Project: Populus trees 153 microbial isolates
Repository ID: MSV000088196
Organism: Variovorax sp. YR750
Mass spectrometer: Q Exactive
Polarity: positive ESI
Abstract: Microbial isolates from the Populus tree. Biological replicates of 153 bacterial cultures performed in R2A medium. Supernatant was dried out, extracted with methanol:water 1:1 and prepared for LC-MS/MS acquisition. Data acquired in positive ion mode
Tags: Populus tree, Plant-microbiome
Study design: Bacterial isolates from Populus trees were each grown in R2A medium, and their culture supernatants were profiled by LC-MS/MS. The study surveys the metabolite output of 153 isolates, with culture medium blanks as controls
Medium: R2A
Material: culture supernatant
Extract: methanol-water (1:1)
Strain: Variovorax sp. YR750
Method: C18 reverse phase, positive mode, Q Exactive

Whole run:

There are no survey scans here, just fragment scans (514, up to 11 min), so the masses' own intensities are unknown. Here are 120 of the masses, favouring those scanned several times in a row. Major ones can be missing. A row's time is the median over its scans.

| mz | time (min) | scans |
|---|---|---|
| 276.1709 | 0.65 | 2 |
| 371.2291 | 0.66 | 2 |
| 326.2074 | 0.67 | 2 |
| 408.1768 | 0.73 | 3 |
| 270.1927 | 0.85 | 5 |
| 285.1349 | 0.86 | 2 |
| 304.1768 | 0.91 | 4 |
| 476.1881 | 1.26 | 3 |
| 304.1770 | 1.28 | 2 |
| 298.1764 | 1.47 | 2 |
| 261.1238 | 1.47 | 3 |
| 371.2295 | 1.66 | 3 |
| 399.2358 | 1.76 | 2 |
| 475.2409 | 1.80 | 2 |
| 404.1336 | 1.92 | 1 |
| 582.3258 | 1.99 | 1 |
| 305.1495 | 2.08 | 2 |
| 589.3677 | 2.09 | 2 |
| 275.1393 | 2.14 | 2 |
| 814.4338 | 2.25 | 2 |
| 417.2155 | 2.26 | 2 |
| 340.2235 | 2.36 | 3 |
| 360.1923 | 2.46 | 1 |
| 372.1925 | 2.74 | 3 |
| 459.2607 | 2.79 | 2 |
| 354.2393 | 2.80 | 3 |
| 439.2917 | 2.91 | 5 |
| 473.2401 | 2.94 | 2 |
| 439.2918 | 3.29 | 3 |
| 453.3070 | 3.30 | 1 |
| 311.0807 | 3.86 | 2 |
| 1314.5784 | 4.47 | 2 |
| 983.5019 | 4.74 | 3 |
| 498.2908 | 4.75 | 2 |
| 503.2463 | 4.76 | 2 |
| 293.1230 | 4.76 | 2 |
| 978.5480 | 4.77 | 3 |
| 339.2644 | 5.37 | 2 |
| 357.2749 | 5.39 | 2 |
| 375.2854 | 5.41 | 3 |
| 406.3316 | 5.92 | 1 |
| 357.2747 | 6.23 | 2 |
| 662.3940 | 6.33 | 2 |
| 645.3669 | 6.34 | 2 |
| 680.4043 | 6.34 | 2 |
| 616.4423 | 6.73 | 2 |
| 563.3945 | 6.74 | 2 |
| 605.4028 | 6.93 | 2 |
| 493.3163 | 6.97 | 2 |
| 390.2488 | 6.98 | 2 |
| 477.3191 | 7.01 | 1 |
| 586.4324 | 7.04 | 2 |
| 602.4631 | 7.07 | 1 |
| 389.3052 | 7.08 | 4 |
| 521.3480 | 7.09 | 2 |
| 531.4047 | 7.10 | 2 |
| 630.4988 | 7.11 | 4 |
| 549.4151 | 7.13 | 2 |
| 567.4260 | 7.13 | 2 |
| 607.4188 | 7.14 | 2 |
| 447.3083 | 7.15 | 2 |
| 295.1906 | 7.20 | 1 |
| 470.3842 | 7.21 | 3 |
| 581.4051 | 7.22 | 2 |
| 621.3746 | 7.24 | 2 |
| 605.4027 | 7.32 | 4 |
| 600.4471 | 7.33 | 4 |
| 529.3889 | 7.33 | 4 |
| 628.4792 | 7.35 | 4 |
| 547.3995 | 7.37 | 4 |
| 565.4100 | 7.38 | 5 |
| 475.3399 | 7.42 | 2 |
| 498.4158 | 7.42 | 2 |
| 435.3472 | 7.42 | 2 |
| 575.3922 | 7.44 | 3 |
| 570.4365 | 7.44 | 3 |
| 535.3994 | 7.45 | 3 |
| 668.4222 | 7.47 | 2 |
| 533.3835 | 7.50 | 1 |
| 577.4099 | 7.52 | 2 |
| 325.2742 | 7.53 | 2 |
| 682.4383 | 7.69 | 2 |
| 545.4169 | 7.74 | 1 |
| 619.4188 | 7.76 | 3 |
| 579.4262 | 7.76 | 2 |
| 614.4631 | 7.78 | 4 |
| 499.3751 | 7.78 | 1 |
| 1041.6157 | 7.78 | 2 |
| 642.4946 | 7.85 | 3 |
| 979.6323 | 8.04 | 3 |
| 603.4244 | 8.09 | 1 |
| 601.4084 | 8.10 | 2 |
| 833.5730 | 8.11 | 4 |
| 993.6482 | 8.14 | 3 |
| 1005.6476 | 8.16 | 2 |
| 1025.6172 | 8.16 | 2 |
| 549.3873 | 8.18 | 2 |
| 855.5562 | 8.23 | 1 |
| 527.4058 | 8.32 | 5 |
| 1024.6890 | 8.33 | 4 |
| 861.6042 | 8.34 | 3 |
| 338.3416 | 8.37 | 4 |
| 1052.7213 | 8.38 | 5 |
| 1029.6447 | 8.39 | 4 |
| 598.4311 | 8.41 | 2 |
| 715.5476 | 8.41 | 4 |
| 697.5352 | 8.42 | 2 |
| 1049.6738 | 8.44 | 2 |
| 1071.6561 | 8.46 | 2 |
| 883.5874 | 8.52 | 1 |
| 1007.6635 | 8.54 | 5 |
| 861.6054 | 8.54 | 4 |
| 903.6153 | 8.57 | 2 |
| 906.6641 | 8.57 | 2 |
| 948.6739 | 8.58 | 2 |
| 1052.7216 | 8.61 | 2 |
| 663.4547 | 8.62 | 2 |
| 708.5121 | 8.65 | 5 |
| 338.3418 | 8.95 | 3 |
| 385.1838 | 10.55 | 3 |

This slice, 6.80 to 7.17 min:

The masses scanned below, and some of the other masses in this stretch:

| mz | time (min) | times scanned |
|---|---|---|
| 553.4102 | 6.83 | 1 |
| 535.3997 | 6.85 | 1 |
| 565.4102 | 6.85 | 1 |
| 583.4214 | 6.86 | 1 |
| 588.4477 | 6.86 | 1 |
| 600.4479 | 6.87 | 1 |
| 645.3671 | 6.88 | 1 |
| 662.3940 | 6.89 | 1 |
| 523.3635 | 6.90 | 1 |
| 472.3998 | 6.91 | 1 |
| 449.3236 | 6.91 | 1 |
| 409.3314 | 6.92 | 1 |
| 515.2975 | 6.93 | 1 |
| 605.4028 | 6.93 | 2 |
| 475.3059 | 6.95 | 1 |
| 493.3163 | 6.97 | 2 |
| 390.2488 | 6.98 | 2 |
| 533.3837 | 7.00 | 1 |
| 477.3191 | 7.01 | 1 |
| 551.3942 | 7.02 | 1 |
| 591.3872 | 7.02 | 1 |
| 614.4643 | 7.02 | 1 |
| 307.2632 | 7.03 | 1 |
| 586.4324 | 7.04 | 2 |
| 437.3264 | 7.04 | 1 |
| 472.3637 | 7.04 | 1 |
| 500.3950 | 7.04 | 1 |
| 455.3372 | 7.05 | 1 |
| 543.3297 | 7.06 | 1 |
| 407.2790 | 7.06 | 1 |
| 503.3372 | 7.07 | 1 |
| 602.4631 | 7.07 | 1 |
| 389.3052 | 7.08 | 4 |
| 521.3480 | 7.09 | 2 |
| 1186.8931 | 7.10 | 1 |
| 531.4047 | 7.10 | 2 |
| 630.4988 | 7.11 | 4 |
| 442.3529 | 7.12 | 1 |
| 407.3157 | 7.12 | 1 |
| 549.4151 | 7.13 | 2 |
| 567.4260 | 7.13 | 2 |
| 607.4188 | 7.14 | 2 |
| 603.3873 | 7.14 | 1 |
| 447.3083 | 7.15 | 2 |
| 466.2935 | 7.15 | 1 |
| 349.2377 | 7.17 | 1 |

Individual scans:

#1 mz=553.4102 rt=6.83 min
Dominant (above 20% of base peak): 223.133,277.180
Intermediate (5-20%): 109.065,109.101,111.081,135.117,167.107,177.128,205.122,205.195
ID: Likely formula C32H56O7 ([M+H]+, ion C32H57O7+).
Peak formulas, by exact mass:
  109.065: C7H9O+
  109.101: C8H13+
  111.081: C7H11O+
  135.117: C10H15+
  167.107: C10H15O2+
  177.128: C12H17O+
  205.122: C13H17O2+
  205.195: C15H25+
  223.133: C13H19O3+
  277.180: C17H25O3+

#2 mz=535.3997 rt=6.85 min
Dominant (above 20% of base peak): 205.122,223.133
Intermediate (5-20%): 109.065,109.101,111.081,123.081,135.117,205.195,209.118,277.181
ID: Ion formula C32H55O6+; adduct and structure open.
Peak formulas, by exact mass:
  109.065: C7H9O+
  109.101: C8H13+
  111.081: C7H11O+
  123.081: C8H11O+
  135.117: C10H15+
  205.122: C13H17O2+
  205.195: C15H25+
  209.118: C12H17O3+
  223.133: C13H19O3+
  277.181: C17H25O3+

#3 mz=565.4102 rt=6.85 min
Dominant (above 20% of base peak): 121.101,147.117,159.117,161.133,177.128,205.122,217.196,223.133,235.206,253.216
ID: Ion formula C33H57O7+; adduct and structure open.
Peak formulas, by exact mass:
  121.101: C9H13+
  147.117: C11H15+
  159.117: C12H15+
  161.133: C12H17+
  177.128: C12H17O+
  205.122: C13H17O2+
  217.196: C16H25+
  223.133: C13H19O3+
  235.206: C16H27O+
  253.216: C16H29O2+

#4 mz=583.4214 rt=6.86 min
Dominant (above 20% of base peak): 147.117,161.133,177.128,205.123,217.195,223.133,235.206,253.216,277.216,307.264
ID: Likely formula C33H58O8 ([M+H]+, ion C33H59O8+).
Peak formulas, by exact mass:
  147.117: C11H15+
  161.133: C12H17+
  177.128: C12H17O+
  205.123: C13H17O2+
  217.195: C16H25+
  223.133: C13H19O3+
  235.206: C16H27O+
  253.216: C16H29O2+
  277.216: C18H29O2+
  307.264: C20H35O2+

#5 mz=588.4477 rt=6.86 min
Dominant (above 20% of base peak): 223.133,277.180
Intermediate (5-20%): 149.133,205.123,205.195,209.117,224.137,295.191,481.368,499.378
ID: Formula candidates: C32H62NO8+, score 0.81. Assuming C32H62NO8+: peaks explained: 499.378 C32H51O4+, 295.191 C17H27O4+, 277.180 C17H25O3+, 223.133 C13H19O3+, 209.117 C12H17O3+, 205.195 C15H25+, 205.123 C13H17O2+, 149.133 C11H17+.

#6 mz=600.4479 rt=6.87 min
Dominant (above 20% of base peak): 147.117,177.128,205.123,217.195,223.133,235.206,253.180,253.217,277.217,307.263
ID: Appears at about the same time as scan 4, and together they fit one molecule, C33H58O8, as [M+H]+ there and [M+NH4]+ here. That would make the ion C33H62NO8+.
Peak formulas, by exact mass:
  147.117: C11H15+
  177.128: C12H17O+
  205.123: C13H17O2+
  217.195: C16H25+
  223.133: C13H19O3+
  235.206: C16H27O+
  253.180: C15H25O3+
  253.217: C16H29O2+
  277.217: C18H29O2+
  307.263: C20H35O2+

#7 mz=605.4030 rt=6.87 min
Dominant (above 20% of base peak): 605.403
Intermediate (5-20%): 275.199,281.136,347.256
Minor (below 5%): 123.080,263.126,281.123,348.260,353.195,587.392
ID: Comes out with scan 4, and the two masses fit one molecule, C33H58O8, as [M+H]+ there and [M+Na]+ here. So this ion is probably C33H58NaO8+.
Peak formulas, by exact mass:
  123.080: C8H11O+
  263.126: C13H20NaO4+
  275.199: C16H28NaO2+
  281.123: C11H21O8+
  281.136: C13H22NaO5+
  347.256: C20H36NaO3+
  587.392: C33H56NaO7+ (loss of H2O)
  605.403: C33H58NaO8+ precursor

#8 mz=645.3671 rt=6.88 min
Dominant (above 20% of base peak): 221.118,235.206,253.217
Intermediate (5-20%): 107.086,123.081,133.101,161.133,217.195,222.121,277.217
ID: Low-mass fragments fit 161.133 C12H17+, 133.101 C10H13+, 123.081 C8H11O+, 107.086 C8H11+.

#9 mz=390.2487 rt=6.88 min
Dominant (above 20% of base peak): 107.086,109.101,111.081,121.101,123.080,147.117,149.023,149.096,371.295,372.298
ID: Likely formula C19H32O7 ([M+NH4]+, ion C19H36NO7+). This scan alone may not settle the call.
Peak formulas, by exact mass:
  107.086: C8H11+
  109.101: C8H13+
  111.081: C7H11O+
  121.101: C9H13+
  123.080: C8H11O+
  147.117: C11H15+
  149.023: C8H5O3+
  149.096: C10H13O+

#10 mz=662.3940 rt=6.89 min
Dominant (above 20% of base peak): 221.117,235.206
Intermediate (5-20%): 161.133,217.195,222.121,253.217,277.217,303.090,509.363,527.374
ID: Low-mass fragments fit 161.133 C12H17+.

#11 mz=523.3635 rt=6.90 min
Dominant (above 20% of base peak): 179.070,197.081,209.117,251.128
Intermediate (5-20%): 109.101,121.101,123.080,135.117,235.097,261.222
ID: Best ion formula, uncertain: C30H51O7+. This scan alone may not settle the call.
Peak formulas, by exact mass:
  109.101: C8H13+
  121.101: C9H13+
  123.080: C8H11O+
  135.117: C10H15+
  179.070: C10H11O3+
  197.081: C10H13O4+
  209.117: C12H17O3+
  235.097: C13H15O4+
  251.128: C14H19O4+
  261.222: C18H29O+

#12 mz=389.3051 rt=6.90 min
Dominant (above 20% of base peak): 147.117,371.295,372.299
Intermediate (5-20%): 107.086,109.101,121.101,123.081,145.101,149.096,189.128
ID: Ion formula C25H41O3+; adduct and structure open.
Peak formulas, by exact mass:
  107.086: C8H11+
  109.101: C8H13+
  121.101: C9H13+
  123.081: C8H11O+
  145.101: C11H13+
  147.117: C11H15+
  149.096: C10H13O+
  189.128: C13H17O+
  371.295: C25H39O2+ (loss of H2O)

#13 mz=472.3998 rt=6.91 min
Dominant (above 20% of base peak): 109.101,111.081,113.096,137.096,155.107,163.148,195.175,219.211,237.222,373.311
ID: Ion formula C27H54NO5+; adduct and structure open.
Peak formulas, by exact mass:
  109.101: C8H13+
  111.081: C7H11O+
  113.096: C7H13O+
  137.096: C9H13O+
  155.107: C9H15O2+
  163.148: C12H19+
  195.175: C13H23O+
  219.211: C16H27+
  237.222: C16H29O+
  373.311: C25H41O2+

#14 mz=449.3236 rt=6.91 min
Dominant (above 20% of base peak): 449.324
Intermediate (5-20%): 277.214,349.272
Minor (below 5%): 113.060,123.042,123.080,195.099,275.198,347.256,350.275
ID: Low-mass fragments fit 123.080 C8H11O+, 113.060 C6H9O2+. Formula candidates: C25H46NaO5+, score 0.32.

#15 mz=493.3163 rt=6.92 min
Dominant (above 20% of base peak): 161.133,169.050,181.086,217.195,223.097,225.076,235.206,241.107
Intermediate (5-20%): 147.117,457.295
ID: Ion formula C28H45O7+; adduct and structure open.
Peak formulas, by exact mass:
  147.117: C11H15+
  161.133: C12H17+
  169.050: C8H9O4+
  181.086: C10H13O3+
  217.195: C16H25+
  223.097: C12H15O4+
  225.076: C11H13O5+
  235.206: C16H27O+
  241.107: C12H17O5+
  457.295: C28H41O5+ (loss of 2 H2O)

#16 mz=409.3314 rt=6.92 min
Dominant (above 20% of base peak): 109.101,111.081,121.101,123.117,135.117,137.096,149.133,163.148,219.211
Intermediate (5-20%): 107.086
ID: Ion formula C25H45O4+; adduct and structure open.
Peak formulas, by exact mass:
  107.086: C8H11+
  109.101: C8H13+
  111.081: C7H11O+
  121.101: C9H13+
  123.117: C9H15+
  135.117: C10H15+
  137.096: C9H13O+
  149.133: C11H17+
  163.148: C12H19+
  219.211: C16H27+

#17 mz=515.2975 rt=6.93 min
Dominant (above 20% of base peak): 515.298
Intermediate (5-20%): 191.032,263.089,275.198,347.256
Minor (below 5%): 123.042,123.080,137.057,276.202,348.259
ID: Ion formula C28H44NaO7+; adduct and structure open. Another ion of the same compound would help confirm this.
Peak formulas, by exact mass:
  123.042: C5H8NaO2+
  123.080: C8H11O+
  137.057: C6H10NaO2+
  191.032: C8H8NaO4+
  263.089: C12H16NaO5+
  275.198: C16H28NaO2+
  347.256: C20H36NaO3+
  515.298: C28H44NaO7+ precursor

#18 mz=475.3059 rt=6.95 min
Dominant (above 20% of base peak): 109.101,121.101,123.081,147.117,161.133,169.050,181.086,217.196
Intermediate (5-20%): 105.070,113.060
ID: Ion formula C28H43O6+; adduct and structure open.
Peak formulas, by exact mass:
  105.070: C8H9+
  109.101: C8H13+
  113.060: C6H9O2+
  121.101: C9H13+
  123.081: C8H11O+
  147.117: C11H15+
  161.133: C12H17+
  169.050: C8H9O4+
  181.086: C10H13O3+
  217.196: C16H25+

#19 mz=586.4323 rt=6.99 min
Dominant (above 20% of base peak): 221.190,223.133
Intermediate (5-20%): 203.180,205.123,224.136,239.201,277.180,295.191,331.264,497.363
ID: Likely formula C32H56O8 ([M+NH4]+, ion C32H60NO8+).
Peak formulas, by exact mass:
  203.180: C15H23+
  205.123: C13H17O2+
  221.190: C15H25O+
  223.133: C13H19O3+
  239.201: C15H27O2+
  277.180: C17H25O3+
  295.191: C17H27O4+
  497.363: C32H49O4+

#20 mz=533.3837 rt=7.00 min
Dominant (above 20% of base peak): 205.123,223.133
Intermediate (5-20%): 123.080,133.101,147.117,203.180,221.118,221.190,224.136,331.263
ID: Elutes with scan 19, and the two masses fit one molecule, C32H56O8, as [M+NH4]+ there and [M+H-2H2O]+ here. So this ion is probably C32H53O6+.
Peak formulas, by exact mass:
  123.080: C8H11O+
  133.101: C10H13+
  147.117: C11H15+
  203.180: C15H23+
  205.123: C13H17O2+
  221.118: C13H17O3+
  221.190: C15H25O+
  223.133: C13H19O3+
  331.263: C22H35O2+

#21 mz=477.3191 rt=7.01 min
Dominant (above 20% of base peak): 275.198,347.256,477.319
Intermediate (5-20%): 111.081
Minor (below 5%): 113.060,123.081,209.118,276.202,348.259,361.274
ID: Likely formula C26H46O6 ([M+Na]+, ion C26H46NaO6+).
Peak formulas, by exact mass:
  111.081: C7H11O+
  113.060: C6H9O2+
  123.081: C8H11O+
  209.118: C12H17O3+
  275.198: C16H28NaO2+
  347.256: C20H36NaO3+
  361.274: C23H37O3+
  477.319: C26H46NaO6+ precursor

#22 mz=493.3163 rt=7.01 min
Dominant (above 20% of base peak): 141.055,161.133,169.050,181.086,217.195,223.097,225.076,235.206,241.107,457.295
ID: Ion formula C28H45O7+; adduct and structure open.
Peak formulas, by exact mass:
  141.055: C7H9O3+
  161.133: C12H17+
  169.050: C8H9O4+
  181.086: C10H13O3+
  217.195: C16H25+
  223.097: C12H15O4+
  225.076: C11H13O5+
  235.206: C16H27O+
  241.107: C12H17O5+
  457.295: C28H41O5+ (loss of 2 H2O)

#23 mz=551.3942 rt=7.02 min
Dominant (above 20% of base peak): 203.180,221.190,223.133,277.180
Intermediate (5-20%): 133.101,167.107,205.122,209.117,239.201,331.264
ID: Comes out with scan 19, and the two masses fit one molecule, C32H56O8, as [M+NH4]+ there and [M+H-H2O]+ here. The ion is then C32H55O7+.
Peak formulas, by exact mass:
  133.101: C10H13+
  167.107: C10H15O2+
  203.180: C15H23+
  205.122: C13H17O2+
  209.117: C12H17O3+
  221.190: C15H25O+
  223.133: C13H19O3+
  239.201: C15H27O2+
  277.180: C17H25O3+
  331.264: C22H35O2+

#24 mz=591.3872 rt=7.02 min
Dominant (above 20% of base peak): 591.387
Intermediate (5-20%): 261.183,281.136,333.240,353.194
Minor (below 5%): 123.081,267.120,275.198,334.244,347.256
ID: Comes out with scan 19, and the two masses fit one molecule, C32H56O8, as [M+NH4]+ there and [M+Na]+ here. That would make the ion C32H56NaO8+.
Peak formulas, by exact mass:
  123.081: C8H11O+
  261.183: C15H26NaO2+
  267.120: C12H20NaO5+
  275.198: C16H28NaO2+
  281.136: C13H22NaO5+
  333.240: C19H34NaO3+
  347.256: C20H36NaO3+
  353.194: C17H30NaO6+
  591.387: C32H56NaO8+ precursor

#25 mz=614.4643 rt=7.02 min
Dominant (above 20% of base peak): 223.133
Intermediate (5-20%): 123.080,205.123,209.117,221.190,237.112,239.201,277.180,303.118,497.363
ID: Low-mass fragments fit 123.080 C8H11O+.

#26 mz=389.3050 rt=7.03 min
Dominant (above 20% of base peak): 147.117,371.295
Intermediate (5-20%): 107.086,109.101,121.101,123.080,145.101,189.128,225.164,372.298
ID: Ion formula C25H41O3+; adduct and structure open.
Peak formulas, by exact mass:
  107.086: C8H11+
  109.101: C8H13+
  121.101: C9H13+
  123.080: C8H11O+
  145.101: C11H13+
  147.117: C11H15+
  189.128: C13H17O+
  371.295: C25H39O2+ (loss of H2O)

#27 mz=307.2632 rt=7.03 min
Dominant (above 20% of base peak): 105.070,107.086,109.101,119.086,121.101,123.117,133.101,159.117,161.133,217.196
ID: Ion formula C20H35O2+; adduct and structure open.
Peak formulas, by exact mass:
  105.070: C8H9+
  107.086: C8H11+
  109.101: C8H13+
  119.086: C9H11+
  121.101: C9H13+
  123.117: C9H15+
  133.101: C10H13+
  159.117: C12H15+
  161.133: C12H17+
  217.196: C16H25+ (loss of C4H10O2)

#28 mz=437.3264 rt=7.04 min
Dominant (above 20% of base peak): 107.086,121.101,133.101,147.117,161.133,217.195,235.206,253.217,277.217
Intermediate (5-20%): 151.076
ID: Ion formula C26H45O5+; adduct and structure open.
Peak formulas, by exact mass:
  107.086: C8H11+
  121.101: C9H13+
  133.101: C10H13+
  147.117: C11H15+
  151.076: C9H11O2+
  161.133: C12H17+
  217.195: C16H25+
  235.206: C16H27O+
  253.217: C16H29O2+
  277.217: C18H29O2+

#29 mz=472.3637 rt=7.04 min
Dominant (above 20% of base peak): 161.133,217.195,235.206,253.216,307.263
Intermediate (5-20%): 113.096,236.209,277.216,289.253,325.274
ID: Comes out with scan 21, and the two masses fit one molecule, C26H46O6, as [M+Na]+ there and [M+NH4]+ here. The ion is then C26H50NO6+.
Peak formulas, by exact mass:
  113.096: C7H13O+
  161.133: C12H17+
  217.195: C16H25+
  235.206: C16H27O+
  253.216: C16H29O2+
  307.263: C20H35O2+
  325.274: C20H37O3+

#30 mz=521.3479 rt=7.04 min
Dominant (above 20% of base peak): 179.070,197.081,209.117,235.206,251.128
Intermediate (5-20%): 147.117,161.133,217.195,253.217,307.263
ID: Best ion formula, uncertain: C30H49O7+.
Peak formulas, by exact mass:
  147.117: C11H15+
  161.133: C12H17+
  179.070: C10H11O3+
  197.081: C10H13O4+
  209.117: C12H17O3+
  217.195: C16H25+
  235.206: C16H27O+
  251.128: C14H19O4+
  253.217: C16H29O2+
  307.263: C20H35O2+

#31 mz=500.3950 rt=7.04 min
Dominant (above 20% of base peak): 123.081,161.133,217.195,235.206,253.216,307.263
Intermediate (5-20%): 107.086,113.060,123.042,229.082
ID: Best ion formula, uncertain: C28H54NO6+.
Peak formulas, by exact mass:
  107.086: C8H11+
  113.060: C6H9O2+
  123.081: C8H11O+
  161.133: C12H17+
  217.195: C16H25+
  235.206: C16H27O+
  253.216: C16H29O2+
  307.263: C20H35O2+

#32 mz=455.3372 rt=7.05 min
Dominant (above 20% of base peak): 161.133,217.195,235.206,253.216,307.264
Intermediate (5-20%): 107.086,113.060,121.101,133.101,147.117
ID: Elutes with scan 21, and together they fit one molecule, C26H46O6, as [M+Na]+ there and [M+H]+ here. So this ion is probably C26H47O6+.
Peak formulas, by exact mass:
  107.086: C8H11+
  113.060: C6H9O2+
  121.101: C9H13+
  133.101: C10H13+
  147.117: C11H15+
  161.133: C12H17+
  217.195: C16H25+
  235.206: C16H27O+
  253.216: C16H29O2+
  307.264: C20H35O2+

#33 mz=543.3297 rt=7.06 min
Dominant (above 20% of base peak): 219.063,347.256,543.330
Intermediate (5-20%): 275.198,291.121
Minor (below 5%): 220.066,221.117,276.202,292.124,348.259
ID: Best ion formula, uncertain: C30H48NaO7+. Another ion of the same compound would help confirm this.
Peak formulas, by exact mass:
  219.063: C10H12NaO4+
  275.198: C16H28NaO2+
  291.121: C14H20NaO5+
  347.256: C20H36NaO3+
  543.330: C30H48NaO7+ precursor

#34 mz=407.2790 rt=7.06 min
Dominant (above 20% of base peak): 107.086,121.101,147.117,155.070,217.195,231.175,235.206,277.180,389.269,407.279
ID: Ion formula C24H39O5+; adduct and structure open.
Peak formulas, by exact mass:
  107.086: C8H11+
  121.101: C9H13+
  147.117: C11H15+
  155.070: C8H11O3+
  217.195: C16H25+
  231.175: C16H23O+
  235.206: C16H27O+
  277.180: C17H25O3+
  389.269: C24H37O4+ (loss of H2O)
  407.279: C24H39O5+ precursor

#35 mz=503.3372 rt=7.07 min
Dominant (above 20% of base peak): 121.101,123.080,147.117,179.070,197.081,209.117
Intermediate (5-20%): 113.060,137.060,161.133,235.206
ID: Ion formula C30H47O6+; adduct and structure open.
Peak formulas, by exact mass:
  113.060: C6H9O2+
  121.101: C9H13+
  123.080: C8H11O+
  137.060: C8H9O2+
  147.117: C11H15+
  161.133: C12H17+
  179.070: C10H11O3+
  197.081: C10H13O4+
  209.117: C12H17O3+
  235.206: C16H27O+

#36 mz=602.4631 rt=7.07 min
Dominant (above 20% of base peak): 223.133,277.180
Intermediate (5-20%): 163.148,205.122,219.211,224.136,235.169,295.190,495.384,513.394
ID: Best ion formula, uncertain: C33H64NO8+.
Peak formulas, by exact mass:
  163.148: C12H19+
  205.122: C13H17O2+
  219.211: C16H27+
  223.133: C13H19O3+
  235.169: C15H23O2+
  277.180: C17H25O3+
  295.190: C17H27O4+
  513.394: C33H53O4+

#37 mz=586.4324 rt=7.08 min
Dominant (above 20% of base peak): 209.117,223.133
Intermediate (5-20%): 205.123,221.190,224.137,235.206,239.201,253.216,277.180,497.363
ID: Likely formula C32H56O8 ([M+NH4]+, ion C32H60NO8+).
Peak formulas, by exact mass:
  205.123: C13H17O2+
  209.117: C12H17O3+
  221.190: C15H25O+
  223.133: C13H19O3+
  235.206: C16H27O+
  239.201: C15H27O2+
  253.216: C16H29O2+
  277.180: C17H25O3+
  497.363: C32H49O4+

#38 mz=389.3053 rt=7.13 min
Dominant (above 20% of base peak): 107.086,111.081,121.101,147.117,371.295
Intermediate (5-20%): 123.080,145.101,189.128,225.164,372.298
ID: Ion formula C25H41O3+; adduct and structure open.
Peak formulas, by exact mass:
  107.086: C8H11+
  111.081: C7H11O+
  121.101: C9H13+
  123.080: C8H11O+
  145.101: C11H13+
  147.117: C11H15+
  189.128: C13H17O+
  371.295: C25H39O2+ (loss of H2O)

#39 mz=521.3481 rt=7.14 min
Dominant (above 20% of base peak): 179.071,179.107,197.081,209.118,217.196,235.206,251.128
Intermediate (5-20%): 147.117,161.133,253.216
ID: Best ion formula, uncertain: C30H49O7+.
Peak formulas, by exact mass:
  147.117: C11H15+
  161.133: C12H17+
  179.071: C10H11O3+
  179.107: C11H15O2+
  197.081: C10H13O4+
  209.118: C12H17O3+
  217.196: C16H25+
  235.206: C16H27O+
  251.128: C14H19O4+
  253.216: C16H29O2+

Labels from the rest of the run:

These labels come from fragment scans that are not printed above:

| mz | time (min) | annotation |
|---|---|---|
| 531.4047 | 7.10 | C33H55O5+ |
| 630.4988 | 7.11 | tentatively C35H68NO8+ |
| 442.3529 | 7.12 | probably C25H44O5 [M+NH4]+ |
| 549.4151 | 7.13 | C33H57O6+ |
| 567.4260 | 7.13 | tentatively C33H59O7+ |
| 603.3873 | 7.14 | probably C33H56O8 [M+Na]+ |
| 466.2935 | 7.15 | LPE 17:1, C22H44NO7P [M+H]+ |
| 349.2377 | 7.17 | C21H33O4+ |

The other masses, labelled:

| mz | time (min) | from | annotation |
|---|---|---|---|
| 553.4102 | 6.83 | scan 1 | probably C32H56O7 [M+H]+ |
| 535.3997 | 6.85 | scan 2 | C32H55O6+ |
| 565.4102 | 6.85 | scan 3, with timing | probably [M+H-H2O]+ of the molecule that gives 583.4214 (C33H58O8) |
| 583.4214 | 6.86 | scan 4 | probably C33H58O8 [M+H]+ |
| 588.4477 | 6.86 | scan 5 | no label |
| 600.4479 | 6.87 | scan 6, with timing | probably [M+NH4]+ of the molecule that gives 583.4214 (C33H58O8) |
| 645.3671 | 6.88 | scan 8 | no label |
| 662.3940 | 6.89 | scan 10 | no label |
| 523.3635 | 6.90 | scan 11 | tentatively C30H51O7+ |
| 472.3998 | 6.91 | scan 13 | C27H54NO5+ |
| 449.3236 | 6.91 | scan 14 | no label |
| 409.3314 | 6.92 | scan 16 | C25H45O4+ |
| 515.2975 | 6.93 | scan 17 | probably C28H44NaO7+ |
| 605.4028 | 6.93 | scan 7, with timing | probably [M+Na]+ of the molecule that gives 583.4214 (C33H58O8) |
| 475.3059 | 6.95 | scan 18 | C28H43O6+ |
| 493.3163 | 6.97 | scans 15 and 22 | C28H45O7+ |
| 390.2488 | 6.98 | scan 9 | probably C19H32O7 [M+NH4]+ |
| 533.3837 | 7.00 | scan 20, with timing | probably [M+H-2H2O]+ of the molecule that gives 586.4324 (C32H56O8) |
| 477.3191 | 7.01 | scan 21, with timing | probably [M+Na]+ of the molecule that gives 472.3637 (C26H46O6) |
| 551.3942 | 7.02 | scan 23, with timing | probably [M+H-H2O]+ of the molecule that gives 586.4324 (C32H56O8) |
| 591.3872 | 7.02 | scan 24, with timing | probably [M+Na]+ of the molecule that gives 586.4324 (C32H56O8) |
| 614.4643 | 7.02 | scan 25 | no label |
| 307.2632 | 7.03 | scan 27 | C20H35O2+ |
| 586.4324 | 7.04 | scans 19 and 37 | probably C32H56O8 [M+NH4]+ |
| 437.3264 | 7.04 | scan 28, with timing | probably [M+H-H2O]+ of the molecule that gives 472.3637 (C26H46O6) |
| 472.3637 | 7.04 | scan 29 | probably C26H46O6 [M+NH4]+ |
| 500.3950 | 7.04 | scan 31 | tentatively C28H54NO6+ |
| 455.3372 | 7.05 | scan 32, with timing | probably [M+H]+ of the molecule that gives 472.3637 (C26H46O6) |
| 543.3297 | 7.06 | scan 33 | tentatively C30H48NaO7+ |
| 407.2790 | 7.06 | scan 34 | C24H39O5+ |
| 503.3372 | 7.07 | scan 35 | C30H47O6+ |
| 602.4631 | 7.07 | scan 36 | tentatively C33H64NO8+ |
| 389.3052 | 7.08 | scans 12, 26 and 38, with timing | probably [M+H-2H2O]+ of the molecule that gives 442.3529 (C25H44O5) |
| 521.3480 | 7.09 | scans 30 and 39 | tentatively C30H49O7+ |
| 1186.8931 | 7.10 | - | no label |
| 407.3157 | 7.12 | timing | probably [M+H-H2O]+ of the molecule that gives 442.3529 (C25H44O5) |
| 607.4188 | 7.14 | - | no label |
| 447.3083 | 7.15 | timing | probably [M+Na]+ of the molecule that gives 442.3529 (C25H44O5) |

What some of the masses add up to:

- At 6.86 min, 4 masses probably come from one molecule, C33H58O8: 583.4214 [M+H]+, 605.4028 [M+Na]+, 600.4479 [M+NH4]+ and 565.4102 [M+H-H2O]+.
- At 7.04 min, 4 masses probably come from one molecule, C32H56O8: 586.4324 [M+NH4]+, 591.3872 [M+Na]+, 551.3942 [M+H-H2O]+ and 533.3837 [M+H-2H2O]+.
- At 7.04 min, 4 masses probably come from one molecule, C26H46O6: 472.3637 [M+NH4]+, 455.3372 [M+H]+, 477.3191 [M+Na]+ and 437.3264 [M+H-H2O]+.
- At 7.12 min, 4 masses probably come from one molecule, C25H44O5: 442.3529 [M+NH4]+, 447.3083 [M+Na]+, 407.3157 [M+H-H2O]+ and 389.3052 [M+H-2H2O]+.